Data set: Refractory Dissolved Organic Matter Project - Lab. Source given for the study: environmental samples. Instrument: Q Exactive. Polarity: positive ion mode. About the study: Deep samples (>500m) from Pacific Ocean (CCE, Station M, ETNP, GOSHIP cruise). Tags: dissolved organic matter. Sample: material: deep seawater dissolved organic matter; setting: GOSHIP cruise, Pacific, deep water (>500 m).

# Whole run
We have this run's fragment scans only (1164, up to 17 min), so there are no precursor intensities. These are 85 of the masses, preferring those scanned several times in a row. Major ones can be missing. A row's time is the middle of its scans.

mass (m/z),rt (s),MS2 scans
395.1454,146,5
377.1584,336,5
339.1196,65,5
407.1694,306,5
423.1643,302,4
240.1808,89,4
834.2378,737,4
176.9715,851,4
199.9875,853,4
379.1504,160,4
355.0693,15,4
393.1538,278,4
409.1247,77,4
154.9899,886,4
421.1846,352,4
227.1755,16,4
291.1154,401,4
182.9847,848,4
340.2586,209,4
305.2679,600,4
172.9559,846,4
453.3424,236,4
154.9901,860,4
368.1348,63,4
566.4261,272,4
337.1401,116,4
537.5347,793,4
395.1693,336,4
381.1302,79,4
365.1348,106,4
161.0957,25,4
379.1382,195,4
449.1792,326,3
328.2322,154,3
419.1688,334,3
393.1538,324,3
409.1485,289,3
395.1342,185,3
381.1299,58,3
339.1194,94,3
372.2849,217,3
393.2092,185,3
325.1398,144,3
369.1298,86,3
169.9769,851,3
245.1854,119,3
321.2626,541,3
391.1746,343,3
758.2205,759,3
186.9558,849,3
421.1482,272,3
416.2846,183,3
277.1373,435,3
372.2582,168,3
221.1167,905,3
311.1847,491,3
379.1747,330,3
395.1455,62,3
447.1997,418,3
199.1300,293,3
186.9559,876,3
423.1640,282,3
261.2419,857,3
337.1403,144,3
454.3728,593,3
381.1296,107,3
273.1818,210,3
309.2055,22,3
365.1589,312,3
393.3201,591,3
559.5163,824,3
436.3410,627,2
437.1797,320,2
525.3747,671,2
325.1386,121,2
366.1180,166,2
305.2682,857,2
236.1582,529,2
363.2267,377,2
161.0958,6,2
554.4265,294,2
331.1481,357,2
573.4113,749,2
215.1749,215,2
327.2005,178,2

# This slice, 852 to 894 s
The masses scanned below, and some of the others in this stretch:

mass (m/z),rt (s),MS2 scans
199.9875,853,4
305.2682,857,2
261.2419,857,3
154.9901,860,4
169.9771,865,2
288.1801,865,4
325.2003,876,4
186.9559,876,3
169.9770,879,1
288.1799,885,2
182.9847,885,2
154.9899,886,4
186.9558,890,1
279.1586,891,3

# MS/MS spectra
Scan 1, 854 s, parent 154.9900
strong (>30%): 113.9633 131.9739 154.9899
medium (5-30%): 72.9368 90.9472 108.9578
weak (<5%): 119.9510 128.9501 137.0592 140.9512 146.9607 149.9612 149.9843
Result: Likely inorganic or metal-containing ion. Confidence 0.80.

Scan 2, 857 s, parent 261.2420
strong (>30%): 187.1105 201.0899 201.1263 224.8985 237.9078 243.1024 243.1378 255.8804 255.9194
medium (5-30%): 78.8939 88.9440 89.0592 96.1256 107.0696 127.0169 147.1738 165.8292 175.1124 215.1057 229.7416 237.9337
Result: Fragments with one fitting formula: 107.0696 C4H11O3+, 89.0592 C4H9O2+. Possible markers: 89.0592 (polyethylene glycol unit).

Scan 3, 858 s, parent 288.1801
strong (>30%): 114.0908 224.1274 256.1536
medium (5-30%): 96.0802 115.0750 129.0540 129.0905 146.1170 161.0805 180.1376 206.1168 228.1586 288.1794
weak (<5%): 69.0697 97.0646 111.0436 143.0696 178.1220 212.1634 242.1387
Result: Likely formula C14H25NO5 ([M+H]+, ion C14H26NO5+). Confidence 1.00. Class: Fatty Acyls.
Ranked candidates for C14H25NO5 [M+H]+: COC(=O)CCCCCNC(=O)CCCCCC(=O)O (in silico), p=10%; COC(=O)CCCCCNC(=O)CCCCC(=O)OC (in silico), p=5%; not listed, p=85%
Peaks: 96.0802 C6H10N+; 114.0908 C6H12NO+; 115.0750 C6H11O2+; 129.0540 C6H9O3+; 129.0905 C7H13O2+; 143.0696 C7H11O3+; 146.1170 C7H16NO2+; 161.0805 C7H13O4+; 180.1376 C11H18NO+; 206.1168 C12H16NO2+; 224.1274 C12H18NO3+; 228.1586 C12H22NO3+; 256.1536 C13H22NO4+; 288.1794 C14H26NO5+ (precursor)

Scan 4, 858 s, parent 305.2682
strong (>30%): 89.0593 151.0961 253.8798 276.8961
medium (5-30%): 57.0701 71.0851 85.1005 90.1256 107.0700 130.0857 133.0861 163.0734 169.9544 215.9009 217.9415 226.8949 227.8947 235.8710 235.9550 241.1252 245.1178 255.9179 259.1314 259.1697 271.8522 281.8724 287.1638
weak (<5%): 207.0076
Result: Composition C17H37O4+; not identified further. Confidence 1.00. Class: Organooxygen compounds.
Peaks: 57.0701 C4H9+; 71.0851 C5H11+; 85.1005 C6H13+; 107.0700 C4H11O3+; 151.0961 C6H15O4+

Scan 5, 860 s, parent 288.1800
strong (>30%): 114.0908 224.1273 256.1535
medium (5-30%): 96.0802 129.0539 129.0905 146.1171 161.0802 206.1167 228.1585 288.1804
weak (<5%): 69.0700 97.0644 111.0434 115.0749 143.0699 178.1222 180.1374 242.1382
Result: Likely formula C14H25NO5 ([M+H]+, ion C14H26NO5+). Confidence 1.00. Class: Fatty Acyls.
Ranked candidates for C14H25NO5 [M+H]+: COC(=O)CCCCCNC(=O)CCCCCC(=O)O (in silico), p=10%; COC(=O)CCCCCNC(=O)CCCCC(=O)OC (in silico), p=5%; not listed, p=85%
Peaks: 96.0802 C6H10N+; 114.0908 C6H12NO+; 115.0749 C6H11O2+; 129.0539 C6H9O3+; 129.0905 C7H13O2+; 143.0699 C7H11O3+; 146.1171 C7H16NO2+; 161.0802 C7H13O4+; 180.1374 C11H18NO+; 206.1167 C12H16NO2+; 224.1273 C12H18NO3+; 228.1585 C12H22NO3+; 256.1535 C13H22NO4+; 288.1804 C14H26NO5+ (precursor)

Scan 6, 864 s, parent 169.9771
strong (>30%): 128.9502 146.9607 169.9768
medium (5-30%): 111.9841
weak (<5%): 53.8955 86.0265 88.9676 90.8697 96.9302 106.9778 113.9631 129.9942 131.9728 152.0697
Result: Likely inorganic or metal-containing ion. Confidence 0.80.

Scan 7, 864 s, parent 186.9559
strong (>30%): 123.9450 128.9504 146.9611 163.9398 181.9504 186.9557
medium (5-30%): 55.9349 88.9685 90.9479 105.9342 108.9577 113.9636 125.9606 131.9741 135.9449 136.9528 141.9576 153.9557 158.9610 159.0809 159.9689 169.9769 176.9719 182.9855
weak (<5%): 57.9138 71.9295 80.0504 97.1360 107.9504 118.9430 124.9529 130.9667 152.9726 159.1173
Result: Likely inorganic or metal-containing ion. Confidence 0.80.

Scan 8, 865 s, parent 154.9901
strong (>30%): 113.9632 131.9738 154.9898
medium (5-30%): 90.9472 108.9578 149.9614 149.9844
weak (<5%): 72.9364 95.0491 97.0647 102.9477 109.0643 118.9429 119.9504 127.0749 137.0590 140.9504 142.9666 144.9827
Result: Likely inorganic or metal-containing ion. Confidence 0.80.

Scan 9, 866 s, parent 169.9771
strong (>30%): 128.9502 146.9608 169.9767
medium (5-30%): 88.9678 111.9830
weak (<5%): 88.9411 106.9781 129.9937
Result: Likely inorganic or metal-containing ion. Confidence 0.80.

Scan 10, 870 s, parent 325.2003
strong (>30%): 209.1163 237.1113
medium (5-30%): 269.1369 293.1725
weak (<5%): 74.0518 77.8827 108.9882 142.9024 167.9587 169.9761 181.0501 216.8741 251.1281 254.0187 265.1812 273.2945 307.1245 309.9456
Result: Likely formula C18H28O5 ([M+H]+, ion C18H29O5+). Confidence 0.82.
Peaks: 209.1163 C12H17O3+; 237.1113 C13H17O4+; 269.1369 C14H21O5+; 293.1725 C17H25O4+

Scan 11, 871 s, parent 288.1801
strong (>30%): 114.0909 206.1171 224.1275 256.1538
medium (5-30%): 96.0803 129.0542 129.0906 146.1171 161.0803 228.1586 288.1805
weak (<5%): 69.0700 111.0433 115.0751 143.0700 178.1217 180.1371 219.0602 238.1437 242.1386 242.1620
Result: Likely formula C14H25NO5 ([M+H]+, ion C14H26NO5+). Confidence 1.00. Class: Fatty Acyls.
Ranked candidates for C14H25NO5 [M+H]+: COC(=O)CCCCCNC(=O)CCCCCC(=O)O (in silico), p=10%; COC(=O)CCCCCNC(=O)CCCCC(=O)OC (in silico), p=5%; not listed, p=85%
Peaks: 96.0803 C6H10N+; 114.0909 C6H12NO+; 129.0542 C6H9O3+; 129.0906 C7H13O2+; 143.0700 C7H11O3+; 146.1171 C7H16NO2+; 161.0803 C7H13O4+; 180.1371 C11H18NO+; 206.1171 C12H16NO2+; 224.1275 C12H18NO3+; 228.1586 C12H22NO3+; 256.1538 C13H22NO4+; 288.1805 C14H26NO5+ (precursor)

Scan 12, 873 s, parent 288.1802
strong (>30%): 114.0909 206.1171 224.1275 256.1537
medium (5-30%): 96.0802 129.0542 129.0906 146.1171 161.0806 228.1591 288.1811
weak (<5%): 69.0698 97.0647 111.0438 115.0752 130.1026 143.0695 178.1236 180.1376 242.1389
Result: Likely formula C14H25NO5 ([M+H]+, ion C14H26NO5+). Confidence 1.00. Class: Fatty Acyls.
Ranked candidates for C14H25NO5 [M+H]+: COC(=O)CCCCCNC(=O)CCCCCC(=O)O (in silico), p=10%; COC(=O)CCCCCNC(=O)CCCCC(=O)OC (in silico), p=5%; not listed, p=85%
Peaks: 96.0802 C6H10N+; 114.0909 C6H12NO+; 129.0542 C6H9O3+; 129.0906 C7H13O2+; 146.1171 C7H16NO2+; 161.0806 C7H13O4+; 180.1376 C11H18NO+; 206.1171 C12H16NO2+; 224.1275 C12H18NO3+; 228.1591 C12H22NO3+; 256.1537 C13H22NO4+; 288.1811 C14H26NO5+ (precursor)

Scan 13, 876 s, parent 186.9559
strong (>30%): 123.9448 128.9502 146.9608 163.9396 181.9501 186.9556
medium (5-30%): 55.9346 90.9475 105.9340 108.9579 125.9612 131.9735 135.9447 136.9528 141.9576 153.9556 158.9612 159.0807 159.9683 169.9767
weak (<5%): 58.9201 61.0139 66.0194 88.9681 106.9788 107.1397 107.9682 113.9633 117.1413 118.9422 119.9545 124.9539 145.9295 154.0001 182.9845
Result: Likely inorganic or metal-containing ion. Confidence 0.80.

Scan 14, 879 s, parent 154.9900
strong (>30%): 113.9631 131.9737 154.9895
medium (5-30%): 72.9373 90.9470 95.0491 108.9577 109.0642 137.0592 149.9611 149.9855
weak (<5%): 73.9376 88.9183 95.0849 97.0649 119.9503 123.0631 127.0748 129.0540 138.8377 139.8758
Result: Likely inorganic or metal-containing ion. Confidence 0.80.

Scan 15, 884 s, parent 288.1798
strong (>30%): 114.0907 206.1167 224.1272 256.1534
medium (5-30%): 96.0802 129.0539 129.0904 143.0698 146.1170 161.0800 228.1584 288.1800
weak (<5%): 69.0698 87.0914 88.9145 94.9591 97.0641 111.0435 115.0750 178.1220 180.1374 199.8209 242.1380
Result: Composition C14H26NO5+; not identified further. Confidence 1.00. Class: Fatty Acyls.
Peaks: 96.0802 C6H10N+; 114.0907 C6H12NO+; 115.0750 C6H11O2+; 129.0539 C6H9O3+; 129.0904 C7H13O2+; 143.0698 C7H11O3+; 146.1170 C7H16NO2+; 161.0800 C7H13O4+; 178.1220 C11H16NO+; 180.1374 C11H18NO+; 206.1167 C12H16NO2+; 224.1272 C12H18NO3+; 228.1584 C12H22NO3+; 242.1380 C12H20NO4+; 256.1534 C13H22NO4+; 288.1800 C14H26NO5+ (precursor)

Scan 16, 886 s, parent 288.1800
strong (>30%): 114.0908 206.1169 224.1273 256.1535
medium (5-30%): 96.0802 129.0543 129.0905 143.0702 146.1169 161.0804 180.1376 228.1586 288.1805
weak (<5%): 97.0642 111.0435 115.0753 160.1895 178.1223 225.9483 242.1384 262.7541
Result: Likely formula C14H25NO5 ([M+H]+, ion C14H26NO5+). Confidence 1.00. Class: Fatty Acyls.
Ranked candidates for C14H25NO5 [M+H]+: COC(=O)CCCCCNC(=O)CCCCCC(=O)O (in silico), p=10%; COC(=O)CCCCCNC(=O)CCCCC(=O)OC (in silico), p=5%; not listed, p=85%
Peaks: 96.0802 C6H10N+; 114.0908 C6H12NO+; 129.0543 C6H9O3+; 129.0905 C7H13O2+; 143.0702 C7H11O3+; 146.1169 C7H16NO2+; 161.0804 C7H13O4+; 180.1376 C11H18NO+; 206.1169 C12H16NO2+; 224.1273 C12H18NO3+; 228.1586 C12H22NO3+; 256.1535 C13H22NO4+; 288.1805 C14H26NO5+ (precursor)

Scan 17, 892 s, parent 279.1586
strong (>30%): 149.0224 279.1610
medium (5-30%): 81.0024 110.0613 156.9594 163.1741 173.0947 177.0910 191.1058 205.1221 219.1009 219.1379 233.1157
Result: Likely formula C16H22O4 ([M+H]+, ion C16H23O4+). Confidence 0.91. Class: Benzene and substituted derivatives.
Ranked candidates for C16H22O4 [M+H]+: Dibutyl phthalate, CCCCOC(=O)c1ccccc1C(=O)OCCCC, p=7%; ethyl 3-[4-(3-ethoxy-3-oxopropyl)phenyl]propanoate, CCOC(=O)CCc1ccc(CCC(=O)OCC)cc1, p=3%; not listed, p=90%
Peaks: 149.0224 C8H5O3+; 173.0947 C12H13O+; 177.0910 C11H13O2+; 191.1058 C12H15O2+; 205.1221 C13H17O2+; 219.1009 C13H15O3+; 219.1379 C14H19O2+; 233.1157 C14H17O3+; 279.1610 C16H23O4+ (precursor)

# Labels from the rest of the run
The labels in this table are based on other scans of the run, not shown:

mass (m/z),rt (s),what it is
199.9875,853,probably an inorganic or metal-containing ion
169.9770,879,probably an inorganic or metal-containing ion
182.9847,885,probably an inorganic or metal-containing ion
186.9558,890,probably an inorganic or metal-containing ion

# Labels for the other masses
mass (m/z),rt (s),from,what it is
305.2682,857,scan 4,C17H37O4+
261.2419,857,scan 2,unknown
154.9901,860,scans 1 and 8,probably an inorganic or metal-containing ion
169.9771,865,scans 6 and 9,probably an inorganic or metal-containing ion
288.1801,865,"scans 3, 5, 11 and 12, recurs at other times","probably C14H25NO5 [M+H]+ (perhaps background, or a peak's tail)"
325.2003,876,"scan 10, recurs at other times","probably C18H28O5 [M+H]+ (perhaps background, or a peak's tail)"
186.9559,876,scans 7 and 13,probably an inorganic or metal-containing ion
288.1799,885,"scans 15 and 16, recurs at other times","probably C14H25NO5 [M+H]+ (perhaps background, or a peak's tail)"
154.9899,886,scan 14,probably an inorganic or metal-containing ion
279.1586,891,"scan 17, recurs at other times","probably C16H22O4 [M+H]+ (perhaps background, or a peak's tail)"